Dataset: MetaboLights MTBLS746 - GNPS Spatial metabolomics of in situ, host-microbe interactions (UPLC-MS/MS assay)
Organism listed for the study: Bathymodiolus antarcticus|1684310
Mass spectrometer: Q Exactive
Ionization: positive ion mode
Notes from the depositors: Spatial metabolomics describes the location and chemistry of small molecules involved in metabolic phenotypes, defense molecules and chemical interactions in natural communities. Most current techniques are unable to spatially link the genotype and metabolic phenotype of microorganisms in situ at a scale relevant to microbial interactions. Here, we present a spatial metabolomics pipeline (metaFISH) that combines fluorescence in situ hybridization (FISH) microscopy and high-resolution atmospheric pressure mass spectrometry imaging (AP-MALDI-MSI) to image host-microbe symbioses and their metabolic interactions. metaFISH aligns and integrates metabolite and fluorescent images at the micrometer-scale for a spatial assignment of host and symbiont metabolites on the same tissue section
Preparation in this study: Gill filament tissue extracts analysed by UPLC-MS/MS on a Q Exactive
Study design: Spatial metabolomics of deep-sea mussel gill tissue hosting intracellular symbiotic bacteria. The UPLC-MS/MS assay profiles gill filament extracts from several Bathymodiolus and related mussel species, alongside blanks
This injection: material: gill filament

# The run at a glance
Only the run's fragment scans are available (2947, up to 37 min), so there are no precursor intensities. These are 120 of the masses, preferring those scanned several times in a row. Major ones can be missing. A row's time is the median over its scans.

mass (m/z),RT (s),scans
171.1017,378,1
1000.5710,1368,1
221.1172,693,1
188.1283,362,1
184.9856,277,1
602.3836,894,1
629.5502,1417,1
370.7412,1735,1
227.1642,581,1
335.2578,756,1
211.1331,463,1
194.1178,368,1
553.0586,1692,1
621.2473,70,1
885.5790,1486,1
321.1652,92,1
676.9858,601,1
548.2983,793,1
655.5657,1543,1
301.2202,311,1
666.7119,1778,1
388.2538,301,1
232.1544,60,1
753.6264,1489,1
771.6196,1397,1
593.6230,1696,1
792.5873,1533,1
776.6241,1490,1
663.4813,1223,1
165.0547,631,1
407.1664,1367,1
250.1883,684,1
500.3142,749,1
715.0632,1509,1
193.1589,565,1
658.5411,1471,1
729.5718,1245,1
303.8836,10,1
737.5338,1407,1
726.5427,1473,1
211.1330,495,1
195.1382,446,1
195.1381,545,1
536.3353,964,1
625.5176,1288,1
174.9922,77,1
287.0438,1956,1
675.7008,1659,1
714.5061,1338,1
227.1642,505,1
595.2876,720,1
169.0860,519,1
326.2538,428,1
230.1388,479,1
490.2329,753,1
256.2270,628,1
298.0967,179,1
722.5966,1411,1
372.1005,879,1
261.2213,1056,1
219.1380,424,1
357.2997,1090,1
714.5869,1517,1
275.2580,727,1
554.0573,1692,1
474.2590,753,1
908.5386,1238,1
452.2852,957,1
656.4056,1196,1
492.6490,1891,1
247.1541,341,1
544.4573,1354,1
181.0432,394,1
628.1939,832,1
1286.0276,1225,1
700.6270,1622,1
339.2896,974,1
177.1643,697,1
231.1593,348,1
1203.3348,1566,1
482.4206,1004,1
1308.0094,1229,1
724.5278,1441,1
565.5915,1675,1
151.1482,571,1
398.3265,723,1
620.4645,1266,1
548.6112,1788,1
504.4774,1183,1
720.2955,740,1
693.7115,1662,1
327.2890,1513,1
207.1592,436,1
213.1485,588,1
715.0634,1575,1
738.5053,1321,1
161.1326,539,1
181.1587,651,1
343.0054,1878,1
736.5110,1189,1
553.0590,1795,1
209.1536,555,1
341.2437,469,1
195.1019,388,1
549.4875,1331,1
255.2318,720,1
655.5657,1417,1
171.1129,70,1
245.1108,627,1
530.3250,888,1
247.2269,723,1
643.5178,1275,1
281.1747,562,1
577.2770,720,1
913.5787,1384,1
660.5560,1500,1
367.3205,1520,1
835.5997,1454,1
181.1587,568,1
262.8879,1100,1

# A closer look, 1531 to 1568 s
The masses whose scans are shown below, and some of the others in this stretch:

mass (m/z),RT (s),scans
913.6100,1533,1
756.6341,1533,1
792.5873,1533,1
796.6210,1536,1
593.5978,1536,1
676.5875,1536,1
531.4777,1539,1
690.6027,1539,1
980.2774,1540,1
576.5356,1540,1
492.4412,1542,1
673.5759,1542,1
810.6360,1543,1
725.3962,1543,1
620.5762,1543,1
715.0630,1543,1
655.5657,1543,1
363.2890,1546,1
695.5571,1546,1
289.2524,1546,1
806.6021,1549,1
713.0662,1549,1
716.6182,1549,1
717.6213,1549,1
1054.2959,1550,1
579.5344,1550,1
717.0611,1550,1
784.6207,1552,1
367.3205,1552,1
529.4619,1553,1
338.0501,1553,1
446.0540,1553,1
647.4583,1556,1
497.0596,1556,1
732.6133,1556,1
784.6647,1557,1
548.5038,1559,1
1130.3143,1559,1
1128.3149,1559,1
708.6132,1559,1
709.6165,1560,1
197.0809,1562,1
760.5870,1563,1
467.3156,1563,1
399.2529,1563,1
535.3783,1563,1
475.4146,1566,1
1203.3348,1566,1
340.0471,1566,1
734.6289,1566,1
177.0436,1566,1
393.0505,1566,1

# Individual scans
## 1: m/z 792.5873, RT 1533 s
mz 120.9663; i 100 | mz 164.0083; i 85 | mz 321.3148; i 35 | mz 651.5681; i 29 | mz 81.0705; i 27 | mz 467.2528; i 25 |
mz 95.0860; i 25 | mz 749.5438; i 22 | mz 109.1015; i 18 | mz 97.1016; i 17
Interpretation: Best ion formula, uncertain: C44H84NNaO7P+.
Peaks: 81.0705 C6H9+; 95.0860 C7H11+; 97.1016 C7H13+; 109.1015 C8H13+; 164.0083 C2H8NNaO4P+; 321.3148 C20H42NaO+; 651.5681 C42H76NaO3+ (loss of C2H8NO4P)

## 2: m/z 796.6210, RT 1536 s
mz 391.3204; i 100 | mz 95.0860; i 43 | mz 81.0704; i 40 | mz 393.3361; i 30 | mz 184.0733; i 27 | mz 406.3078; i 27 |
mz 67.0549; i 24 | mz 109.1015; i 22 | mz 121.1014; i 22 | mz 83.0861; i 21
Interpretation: Best ion formula, uncertain: C46H87NO7P+. Class: Glycerophospholipids.
Peaks: 67.0549 C5H7+; 81.0704 C6H9+; 83.0861 C6H11+; 95.0860 C7H11+; 109.1015 C8H13+; 121.1014 C9H13+; 184.0733 C5H15NO4P+; 391.3204 C25H43O3+; 393.3361 C25H45O3+; 406.3078 C21H45NO4P+

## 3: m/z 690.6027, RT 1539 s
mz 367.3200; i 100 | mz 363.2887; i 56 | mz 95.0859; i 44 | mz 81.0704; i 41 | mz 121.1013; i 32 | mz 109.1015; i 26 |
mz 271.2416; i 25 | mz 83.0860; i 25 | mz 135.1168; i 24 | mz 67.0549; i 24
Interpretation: Lipid: DG 20:1_20:3 (C43H76O5, [M+NH4]+).
Peaks: 67.0549 C5H7+; 81.0704 C6H9+; 83.0860 C6H11+; 95.0859 C7H11+; 109.1015 C8H13+; 121.1013 C9H13+; 135.1168 C10H15+

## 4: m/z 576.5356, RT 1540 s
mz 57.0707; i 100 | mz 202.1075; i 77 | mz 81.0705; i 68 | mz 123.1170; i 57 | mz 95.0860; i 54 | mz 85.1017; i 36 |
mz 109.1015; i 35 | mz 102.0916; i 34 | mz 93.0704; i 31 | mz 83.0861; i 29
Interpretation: Small ions: 123.1170 C9H15+, 109.1015 C8H13+, 102.0916 C5H12NO+, 95.0860 C7H11+, 93.0704 C7H9+, 85.1017 C6H13+, 83.0861 C6H11+, 81.0705 C6H9+, 57.0707 C4H9+.

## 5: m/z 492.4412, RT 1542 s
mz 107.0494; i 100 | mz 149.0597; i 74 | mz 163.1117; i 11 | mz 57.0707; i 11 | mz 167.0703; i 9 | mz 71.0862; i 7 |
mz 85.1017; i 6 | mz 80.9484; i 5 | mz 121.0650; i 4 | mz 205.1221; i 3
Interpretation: Ion C31H58NO3+, likely [M+NH4]+ of C31H54O3; structure open. Class: Fatty Acyls.
Peaks: 57.0707 C4H9+; 71.0862 C5H11+; 85.1017 C6H13+; 107.0494 C7H7O+; 149.0597 C9H9O2+; 163.1117 C11H15O+; 167.0703 C9H11O3+
Structure candidates for C31H54O3 [M+NH4]+, most likely first: octadecyl 3-(3-tert-butyl-4-hydroxyphenyl)propanoate, CCCCCCCCCCCCCCCCCCOC(=O)CCc1ccc(O)c(C(C)(C)C)c1: 0.15; tetradecyl 3-(3,5-ditert-butyl-4-hydroxyphenyl)propanoate, CCCCCCCCCCCCCCOC(=O)CCc1cc(C(C)(C)C)c(O)c(C(C)(C)C)c1: 0.15; none of these: 0.70

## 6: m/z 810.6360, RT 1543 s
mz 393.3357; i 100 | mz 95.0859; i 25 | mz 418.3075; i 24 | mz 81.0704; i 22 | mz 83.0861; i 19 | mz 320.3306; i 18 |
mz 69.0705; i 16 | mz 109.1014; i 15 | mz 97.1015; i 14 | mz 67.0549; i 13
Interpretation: Best ion formula, uncertain: C47H89NO7P+. Class: Glycerophospholipids.
Peaks: 67.0549 C5H7+; 69.0705 C5H9+; 81.0704 C6H9+; 83.0861 C6H11+; 95.0859 C7H11+; 97.1015 C7H13+; 109.1014 C8H13+; 418.3075 C26H42O4+•

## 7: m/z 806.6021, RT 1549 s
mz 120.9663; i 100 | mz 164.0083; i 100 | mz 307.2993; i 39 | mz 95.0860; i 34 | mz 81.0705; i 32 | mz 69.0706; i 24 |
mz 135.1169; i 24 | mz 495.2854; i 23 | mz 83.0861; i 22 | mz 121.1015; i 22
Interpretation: Best ion formula, uncertain: C45H86NNaO7P+.
Peaks: 69.0706 C5H9+; 81.0705 C6H9+; 83.0861 C6H11+; 95.0860 C7H11+; 121.1015 C9H13+; 135.1169 C10H15+; 164.0083 C2H8NNaO4P+; 495.2854 C25H45NaO6P+

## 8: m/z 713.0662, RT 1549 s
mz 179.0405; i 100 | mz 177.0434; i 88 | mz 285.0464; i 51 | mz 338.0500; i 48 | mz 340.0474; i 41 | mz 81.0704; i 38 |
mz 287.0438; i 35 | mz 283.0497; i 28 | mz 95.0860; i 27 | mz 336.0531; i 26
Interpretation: Small ions: 95.0860 C7H11+, 81.0704 C6H9+.

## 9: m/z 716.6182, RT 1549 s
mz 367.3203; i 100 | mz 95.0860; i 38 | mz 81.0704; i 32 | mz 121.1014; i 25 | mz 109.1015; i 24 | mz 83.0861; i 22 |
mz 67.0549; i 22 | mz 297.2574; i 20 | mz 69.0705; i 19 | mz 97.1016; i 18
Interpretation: Composition C45H82NO5+; not identified further. Class: Glycerolipids.
Peaks: 67.0549 C5H7+; 69.0705 C5H9+; 81.0704 C6H9+; 83.0861 C6H11+; 95.0860 C7H11+; 97.1016 C7H13+; 109.1015 C8H13+; 121.1014 C9H13+

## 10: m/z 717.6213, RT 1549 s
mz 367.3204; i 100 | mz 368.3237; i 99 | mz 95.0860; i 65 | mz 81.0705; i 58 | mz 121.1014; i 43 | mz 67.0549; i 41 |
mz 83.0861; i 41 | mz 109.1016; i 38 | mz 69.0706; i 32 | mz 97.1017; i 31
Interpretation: Best ion formula, uncertain: C45H82NO5+.

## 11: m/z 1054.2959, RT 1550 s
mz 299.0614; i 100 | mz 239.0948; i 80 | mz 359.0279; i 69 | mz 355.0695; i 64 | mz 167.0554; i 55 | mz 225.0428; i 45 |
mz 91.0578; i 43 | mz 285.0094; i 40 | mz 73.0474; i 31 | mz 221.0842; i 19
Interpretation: Reads as siloxane background ion.

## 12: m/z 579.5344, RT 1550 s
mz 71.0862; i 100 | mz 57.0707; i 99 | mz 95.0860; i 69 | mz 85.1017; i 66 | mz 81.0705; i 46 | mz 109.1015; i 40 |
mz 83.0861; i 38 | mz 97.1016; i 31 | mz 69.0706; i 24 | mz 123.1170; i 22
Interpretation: Composition C37H71O4+; not identified further. Class: Glycerolipids.
Peaks: 57.0707 C4H9+; 69.0706 C5H9+; 71.0862 C5H11+; 81.0705 C6H9+; 83.0861 C6H11+; 85.1017 C6H13+; 95.0860 C7H11+; 97.1016 C7H13+; 109.1015 C8H13+; 123.1170 C9H15+

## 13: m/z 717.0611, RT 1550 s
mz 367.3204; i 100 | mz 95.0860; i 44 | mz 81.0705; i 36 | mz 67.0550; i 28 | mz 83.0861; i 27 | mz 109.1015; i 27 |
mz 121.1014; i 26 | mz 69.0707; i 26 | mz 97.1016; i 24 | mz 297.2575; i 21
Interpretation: Small ions: 121.1014 C9H13+, 109.1015 C8H13+, 97.1016 C7H13+, 95.0860 C7H11+, 83.0861 C6H11+, 81.0705 C6H9+, 69.0707 C5H9+, 67.0550 C5H7+.

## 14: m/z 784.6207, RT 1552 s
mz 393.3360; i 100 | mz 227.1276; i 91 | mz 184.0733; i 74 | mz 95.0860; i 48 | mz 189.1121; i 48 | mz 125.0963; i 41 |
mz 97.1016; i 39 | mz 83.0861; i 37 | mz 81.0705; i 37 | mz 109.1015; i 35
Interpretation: Best ion formula, uncertain: C45H87NO7P+. Class: Glycerophospholipids.
Peaks: 81.0705 C6H9+; 83.0861 C6H11+; 95.0860 C7H11+; 97.1016 C7H13+; 109.1015 C8H13+; 125.0963 C8H13O+; 184.0733 C5H15NO4P+; 189.1121 C9H17O4+; 227.1276 C12H19O4+; 393.3360 C25H45O3+

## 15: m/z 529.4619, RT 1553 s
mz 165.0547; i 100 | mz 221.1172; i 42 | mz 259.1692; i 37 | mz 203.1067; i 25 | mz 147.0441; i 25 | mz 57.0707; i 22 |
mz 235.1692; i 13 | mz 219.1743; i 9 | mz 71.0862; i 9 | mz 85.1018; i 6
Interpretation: [M+H]+ of C35H60O3; a weak lead is CCCCCCCCCCCCCCCCCCOC(=O)C=Cc1cc(C(C)(C)C)c(O)c(C(C)(C)C)c1 or something close to it. Class: Fatty Acyls.
Peaks: 57.0707 C4H9+; 71.0862 C5H11+; 85.1018 C6H13+; 147.0441 C9H7O2+; 165.0547 C9H9O3+; 203.1067 C13H15O2+; 219.1743 C15H23O+; 221.1172 C13H17O3+; 235.1692 C15H23O2+; 259.1692 C17H23O2+

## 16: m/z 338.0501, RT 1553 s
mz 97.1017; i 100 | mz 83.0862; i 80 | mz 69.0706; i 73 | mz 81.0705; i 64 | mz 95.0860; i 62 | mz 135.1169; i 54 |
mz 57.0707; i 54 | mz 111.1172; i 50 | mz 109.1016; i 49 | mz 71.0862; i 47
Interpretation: Small ions: 135.1169 C10H15+, 111.1172 C8H15+, 109.1016 C8H13+, 97.1017 C7H13+, 95.0860 C7H11+, 83.0862 C6H11+, 81.0705 C6H9+, 71.0862 C5H11+, 69.0706 C5H9+.

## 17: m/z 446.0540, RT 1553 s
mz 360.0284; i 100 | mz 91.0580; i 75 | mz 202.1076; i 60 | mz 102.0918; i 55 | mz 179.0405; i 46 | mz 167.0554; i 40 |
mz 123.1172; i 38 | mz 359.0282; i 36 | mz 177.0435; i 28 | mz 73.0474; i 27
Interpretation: Small ions: 123.1172 C9H15+, 102.0918 C5H12NO+.

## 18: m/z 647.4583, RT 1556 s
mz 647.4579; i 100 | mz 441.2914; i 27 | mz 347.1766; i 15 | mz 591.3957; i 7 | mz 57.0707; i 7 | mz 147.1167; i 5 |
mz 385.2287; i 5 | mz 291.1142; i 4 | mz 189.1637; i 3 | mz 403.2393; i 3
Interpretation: Tentatively Irgafos 168, CC(C)(C)c1ccc(OP(Oc2ccc(C(C)(C)C)cc2C(C)(C)C)Oc2ccc(C(C)(C)C)cc2C(C)(C)C)c(C(C)(C)C)c1 (C42H63O3P, [M+H]+). Class: Benzene and substituted derivatives.
Peaks: 57.0707 C4H9+; 147.1167 C11H15+; 189.1637 C14H21+; 403.2393 C24H36O3P+; 591.3957 C38H56O3P+ (loss of C4H8); 647.4579 C42H64O3P+ precursor
Structure candidates for C42H63O3P [M+H]+, most likely first: Irgafos 168, CC(C)(C)c1ccc(OP(Oc2ccc(C(C)(C)C)cc2C(C)(C)C)Oc2ccc(C(C)(C)C)cc2C(C)(C)C)c(C(C)(C)C)c1: 0.61; tris(3,5-ditert-butylphenyl) phosphite, CC(C)(C)c1cc(OP(Oc2cc(C(C)(C)C)cc(C(C)(C)C)c2)Oc2cc(C(C)(C)C)cc(C(C)(C)C)c2)cc(C(C)(C)C)c1: 0.07; none of these: 0.32

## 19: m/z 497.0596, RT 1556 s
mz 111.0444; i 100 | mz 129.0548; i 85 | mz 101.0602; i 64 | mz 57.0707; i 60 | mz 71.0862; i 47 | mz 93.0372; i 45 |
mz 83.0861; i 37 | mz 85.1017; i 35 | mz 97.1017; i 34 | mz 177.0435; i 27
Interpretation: Small ions: 129.0548 C6H9O3+, 111.0444 C6H7O2+, 101.0602 C5H9O2+, 97.1017 C7H13+, 85.1017 C6H13+, 83.0861 C6H11+, 71.0862 C5H11+, 57.0707 C4H9+. Ranked ion formulas (unconfirmed): C17H21O15S+ 0.46.

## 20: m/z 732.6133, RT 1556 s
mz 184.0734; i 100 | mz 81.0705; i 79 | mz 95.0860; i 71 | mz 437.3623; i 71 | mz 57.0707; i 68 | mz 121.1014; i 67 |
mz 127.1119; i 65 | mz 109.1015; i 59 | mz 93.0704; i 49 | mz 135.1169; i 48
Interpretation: triacylglycerol; TG 42:4; C45H78O6; [M+NH4]+.
Peaks: 57.0707 C4H9+; 81.0705 C6H9+; 93.0704 C7H9+; 95.0860 C7H11+; 109.1015 C8H13+; 121.1014 C9H13+; 127.1119 C8H15O+; 135.1169 C10H15+; 437.3623 C27H49O4+

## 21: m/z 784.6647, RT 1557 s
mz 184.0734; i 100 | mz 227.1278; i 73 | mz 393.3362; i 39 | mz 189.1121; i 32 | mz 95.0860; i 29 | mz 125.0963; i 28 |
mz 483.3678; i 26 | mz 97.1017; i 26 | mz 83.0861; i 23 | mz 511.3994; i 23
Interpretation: Small ions: 125.0963 C8H13O+, 97.1017 C7H13+, 95.0860 C7H11+, 83.0861 C6H11+.

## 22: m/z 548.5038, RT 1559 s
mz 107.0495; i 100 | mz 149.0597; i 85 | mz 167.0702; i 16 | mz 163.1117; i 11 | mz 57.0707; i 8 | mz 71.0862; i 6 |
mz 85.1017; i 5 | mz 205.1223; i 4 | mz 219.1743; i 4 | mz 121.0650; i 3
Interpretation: Likely Irganox 1076, CCCCCCCCCCCCCCCCCCOC(=O)CCc1cc(C(C)(C)C)c(O)c(C(C)(C)C)c1 or a close isomer (C35H62O3, [M+NH4]+). Class: Fatty Acyls.
Peaks: 57.0707 C4H9+; 71.0862 C5H11+; 85.1017 C6H13+; 107.0495 C7H7O+; 149.0597 C9H9O2+; 163.1117 C11H15O+; 167.0702 C9H11O3+

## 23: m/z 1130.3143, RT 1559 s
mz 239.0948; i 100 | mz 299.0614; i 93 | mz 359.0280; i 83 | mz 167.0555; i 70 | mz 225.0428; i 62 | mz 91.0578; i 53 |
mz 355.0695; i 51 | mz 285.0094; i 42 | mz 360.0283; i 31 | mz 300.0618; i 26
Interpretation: Reads as siloxane background ion.

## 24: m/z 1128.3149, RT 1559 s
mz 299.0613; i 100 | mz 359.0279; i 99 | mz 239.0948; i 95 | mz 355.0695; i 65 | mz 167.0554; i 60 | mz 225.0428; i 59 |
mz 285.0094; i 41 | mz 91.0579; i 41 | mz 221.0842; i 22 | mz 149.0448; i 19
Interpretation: Reads as siloxane background ion.

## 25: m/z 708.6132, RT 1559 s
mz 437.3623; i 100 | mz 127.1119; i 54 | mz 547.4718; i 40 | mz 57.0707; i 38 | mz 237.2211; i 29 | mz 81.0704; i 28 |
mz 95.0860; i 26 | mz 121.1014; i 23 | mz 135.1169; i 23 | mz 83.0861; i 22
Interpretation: Lipid: TG 40:2 (C43H78O6, [M+NH4]+).
Peaks: 57.0707 C4H9+; 81.0704 C6H9+; 83.0861 C6H11+; 95.0860 C7H11+; 121.1014 C9H13+; 127.1119 C8H15O+; 135.1169 C10H15+; 237.2211 C16H29O+; 437.3623 C27H49O4+; 547.4718 C35H63O4+ (loss of C8H19NO2)

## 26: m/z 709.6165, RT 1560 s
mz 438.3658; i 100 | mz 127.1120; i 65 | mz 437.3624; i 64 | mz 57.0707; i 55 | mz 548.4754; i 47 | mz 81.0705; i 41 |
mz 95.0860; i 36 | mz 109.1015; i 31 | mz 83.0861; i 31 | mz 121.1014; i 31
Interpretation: Composition C43H82NO6+; not identified further. Class: Glycerolipids. What was isolated is the M+1 isotope of that ion.

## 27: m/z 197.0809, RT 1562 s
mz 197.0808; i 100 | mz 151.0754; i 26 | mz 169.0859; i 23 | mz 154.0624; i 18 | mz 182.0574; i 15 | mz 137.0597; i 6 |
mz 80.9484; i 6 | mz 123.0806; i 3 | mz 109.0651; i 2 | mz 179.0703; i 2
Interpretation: Composition C10H13O4+; not identified further.
Peaks: 109.0651 C7H9O+ (loss of C3H4O3); 123.0806 C8H11O+ (loss of C2H2O3); 137.0597 C8H9O2+ (loss of C2H4O2); 151.0754 C9H11O2+ (loss of CH2O2); 154.0624 C8H10O3+•; 169.0859 C9H13O3+ (loss of CO); 179.0703 C10H11O3+ (loss of H2O); 182.0574 C9H10O4+•; 197.0808 C10H13O4+ precursor

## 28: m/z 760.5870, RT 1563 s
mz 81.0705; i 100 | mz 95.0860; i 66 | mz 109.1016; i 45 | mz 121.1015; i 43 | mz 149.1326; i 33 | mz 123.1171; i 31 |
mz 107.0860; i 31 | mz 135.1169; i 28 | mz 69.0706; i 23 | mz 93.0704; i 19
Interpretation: Formula only (level 4): C42H82NO8P, [M+H]+.
Peaks: 69.0706 C5H9+; 81.0705 C6H9+; 93.0704 C7H9+; 95.0860 C7H11+; 107.0860 C8H11+; 109.1016 C8H13+; 121.1015 C9H13+; 123.1171 C9H15+; 135.1169 C10H15+; 149.1326 C11H17+

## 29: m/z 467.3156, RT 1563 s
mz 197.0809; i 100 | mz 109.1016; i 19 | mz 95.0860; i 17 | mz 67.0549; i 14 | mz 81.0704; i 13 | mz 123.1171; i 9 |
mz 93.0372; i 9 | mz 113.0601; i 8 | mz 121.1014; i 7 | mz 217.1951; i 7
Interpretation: Best ion formula, uncertain: C30H43O4+.
Peaks: 67.0549 C5H7+; 81.0704 C6H9+; 95.0860 C7H11+; 109.1016 C8H13+; 113.0601 C6H9O2+; 121.1014 C9H13+; 123.1171 C9H15+; 197.0809 C10H13O4+; 217.1951 C16H25+

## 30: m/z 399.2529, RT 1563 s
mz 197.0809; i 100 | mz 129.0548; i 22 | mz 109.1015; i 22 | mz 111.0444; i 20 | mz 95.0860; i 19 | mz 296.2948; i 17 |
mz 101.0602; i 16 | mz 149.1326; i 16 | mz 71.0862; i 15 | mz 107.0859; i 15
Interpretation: Composition C25H35O4+; not identified further.
Peaks: 71.0862 C5H11+; 95.0860 C7H11+; 101.0602 C5H9O2+; 107.0859 C8H11+; 109.1015 C8H13+; 111.0444 C6H7O2+; 129.0548 C6H9O3+; 149.1326 C11H17+; 197.0809 C10H13O4+

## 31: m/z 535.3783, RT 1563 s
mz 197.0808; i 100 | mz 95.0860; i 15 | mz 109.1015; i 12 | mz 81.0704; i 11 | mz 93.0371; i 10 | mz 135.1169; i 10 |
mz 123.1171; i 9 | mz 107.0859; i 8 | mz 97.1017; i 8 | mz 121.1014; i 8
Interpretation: Best ion formula, uncertain: C35H51O4+.
Peaks: 81.0704 C6H9+; 95.0860 C7H11+; 97.1017 C7H13+; 107.0859 C8H11+; 109.1015 C8H13+; 121.1014 C9H13+; 123.1171 C9H15+; 135.1169 C10H15+; 197.0808 C10H13O4+

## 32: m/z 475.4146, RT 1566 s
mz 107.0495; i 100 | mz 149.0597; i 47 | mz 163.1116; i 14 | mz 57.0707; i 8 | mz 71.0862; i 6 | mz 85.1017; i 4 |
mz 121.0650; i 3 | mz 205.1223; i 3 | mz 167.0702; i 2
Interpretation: Likely octadecyl 3-(3-tert-butyl-4-hydroxyphenyl)propanoate, CCCCCCCCCCCCCCCCCCOC(=O)CCc1ccc(O)c(C(C)(C)C)c1 or a close isomer (C31H54O3, [M+H]+). Class: Fatty Acyls.
Peaks: 57.0707 C4H9+; 71.0862 C5H11+; 85.1017 C6H13+; 107.0495 C7H7O+; 149.0597 C9H9O2+; 163.1116 C11H15O+

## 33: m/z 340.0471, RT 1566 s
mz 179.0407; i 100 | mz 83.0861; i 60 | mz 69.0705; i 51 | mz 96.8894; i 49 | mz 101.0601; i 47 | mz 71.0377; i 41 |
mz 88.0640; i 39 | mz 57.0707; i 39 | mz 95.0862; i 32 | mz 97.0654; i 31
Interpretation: Small ions: 101.0601 C5H9O2+, 97.0654 C6H9O+, 95.0862 C7H11+, 83.0861 C6H11+, 69.0705 C5H9+, 57.0707 C4H9+. Ranked ion formulas (unconfirmed): C12H15NNaO7S+ 0.12.

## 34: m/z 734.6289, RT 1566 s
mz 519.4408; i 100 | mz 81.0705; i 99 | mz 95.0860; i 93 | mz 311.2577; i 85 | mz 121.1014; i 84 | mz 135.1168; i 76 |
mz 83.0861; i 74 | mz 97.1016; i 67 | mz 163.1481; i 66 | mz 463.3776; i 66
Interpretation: [M+NH4]+ of TG 42:3, C45H80O6 (rule-based lipid annotation).
Peaks: 81.0705 C6H9+; 83.0861 C6H11+; 95.0860 C7H11+; 97.1016 C7H13+; 121.1014 C9H13+; 135.1168 C10H15+; 163.1481 C12H19+; 519.4408 C33H59O4+

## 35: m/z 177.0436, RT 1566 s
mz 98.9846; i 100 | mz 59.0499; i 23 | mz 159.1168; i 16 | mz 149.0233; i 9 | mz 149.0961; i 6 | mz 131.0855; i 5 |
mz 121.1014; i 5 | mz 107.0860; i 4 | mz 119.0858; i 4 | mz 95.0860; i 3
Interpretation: Small ions: 59.0499 C3H7O+.

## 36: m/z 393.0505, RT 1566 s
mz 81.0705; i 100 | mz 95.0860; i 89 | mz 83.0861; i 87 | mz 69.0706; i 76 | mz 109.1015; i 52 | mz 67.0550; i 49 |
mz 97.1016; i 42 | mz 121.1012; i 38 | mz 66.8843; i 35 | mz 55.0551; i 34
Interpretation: Small ions: 121.1012 C9H13+, 109.1015 C8H13+, 97.1016 C7H13+, 95.0860 C7H11+, 83.0861 C6H11+, 81.0705 C6H9+, 69.0706 C5H9+, 67.0550 C5H7+. Ranked ion formulas (unconfirmed): C16H19Cl2O7+ 0.11.

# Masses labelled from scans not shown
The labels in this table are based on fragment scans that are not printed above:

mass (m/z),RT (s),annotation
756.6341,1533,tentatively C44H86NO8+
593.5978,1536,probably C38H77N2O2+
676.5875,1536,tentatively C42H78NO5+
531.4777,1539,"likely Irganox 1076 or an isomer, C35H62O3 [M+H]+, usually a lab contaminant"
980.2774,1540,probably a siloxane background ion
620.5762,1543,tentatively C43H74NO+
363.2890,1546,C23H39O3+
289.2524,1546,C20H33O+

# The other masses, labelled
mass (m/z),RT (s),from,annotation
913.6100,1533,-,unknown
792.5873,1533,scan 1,tentatively C44H84NNaO7P+
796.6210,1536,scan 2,tentatively C46H87NO7P+
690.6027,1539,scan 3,"DG 20:1_20:3, C43H76O5 [M+NH4]+"
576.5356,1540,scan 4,unknown
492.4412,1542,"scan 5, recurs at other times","probably C31H54O3 [M+NH4]+ (perhaps background, or a peak's tail)"
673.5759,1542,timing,probably [M+H]+ of the molecule that gives 690.6027 (DG 20:1_20:3)
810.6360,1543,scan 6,tentatively C47H89NO7P+
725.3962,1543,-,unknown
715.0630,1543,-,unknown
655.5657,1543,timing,probably [M+H-H2O]+ of the molecule that gives 690.6027 (DG 20:1_20:3)
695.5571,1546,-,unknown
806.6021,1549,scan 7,tentatively C45H86NNaO7P+
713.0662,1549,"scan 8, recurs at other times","unknown (perhaps background, or a peak's tail)"
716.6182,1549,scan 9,C45H82NO5+
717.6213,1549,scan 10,perhaps an isotope peak of C45H82NO5+
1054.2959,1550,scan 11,probably a siloxane background ion
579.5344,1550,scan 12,C37H71O4+
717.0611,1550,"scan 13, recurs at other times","unknown (perhaps background, or a peak's tail)"
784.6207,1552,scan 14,tentatively C45H87NO7P+
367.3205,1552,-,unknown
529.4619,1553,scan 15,"tentatively CCCCCCCCCCCCCCCCCCOC(=O)C=Cc1cc(C(C)(C)C)c(O)c(C(C)(C)C)c1 or an isomer, C35H60O3 [M+H]+, usually a lab contaminant"
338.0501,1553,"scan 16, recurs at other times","unknown (perhaps background, or a peak's tail)"
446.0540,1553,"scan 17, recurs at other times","unknown (perhaps background, or a peak's tail)"
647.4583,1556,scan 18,"tentatively Irgafos 168, C42H63O3P [M+H]+, usually a lab contaminant"
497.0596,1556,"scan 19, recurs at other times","unknown (perhaps background, or a peak's tail)"
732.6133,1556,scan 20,"TG 42:4, C45H78O6 [M+NH4]+"
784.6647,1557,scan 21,unknown
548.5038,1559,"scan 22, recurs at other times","likely Irganox 1076 or an isomer, C35H62O3 [M+NH4]+, usually a lab contaminant (perhaps background, or a peak's tail)"
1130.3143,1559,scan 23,probably a siloxane background ion
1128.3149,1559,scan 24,probably a siloxane background ion
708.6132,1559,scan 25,"TG 40:2, C43H78O6 [M+NH4]+"
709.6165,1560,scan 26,perhaps an isotope peak of C43H82NO6+
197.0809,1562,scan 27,C10H13O4+
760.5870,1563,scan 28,probably C42H82NO8P [M+H]+
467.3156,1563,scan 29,tentatively C30H43O4+
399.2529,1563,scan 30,C25H35O4+
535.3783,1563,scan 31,tentatively C35H51O4+
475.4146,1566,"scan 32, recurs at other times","likely octadecyl 3-(3-tert-butyl-4-hydroxyphenyl)propanoate or an isomer, C31H54O3 [M+H]+, usually a lab contaminant (perhaps background, or a peak's tail)"
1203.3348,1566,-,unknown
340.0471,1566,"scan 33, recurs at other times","unknown (perhaps background, or a peak's tail)"
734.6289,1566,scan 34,"TG 42:3, C45H80O6 [M+NH4]+"
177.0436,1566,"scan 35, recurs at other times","unknown (perhaps background, or a peak's tail)"
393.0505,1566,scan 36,unknown

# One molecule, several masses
- At 1539 s, 3 masses probably come from one molecule, DG 20:1_20:3 (C43H76O5): 690.6027 [M+NH4]+, 673.5759 [M+H]+ and 655.5657 [M+H-H2O]+.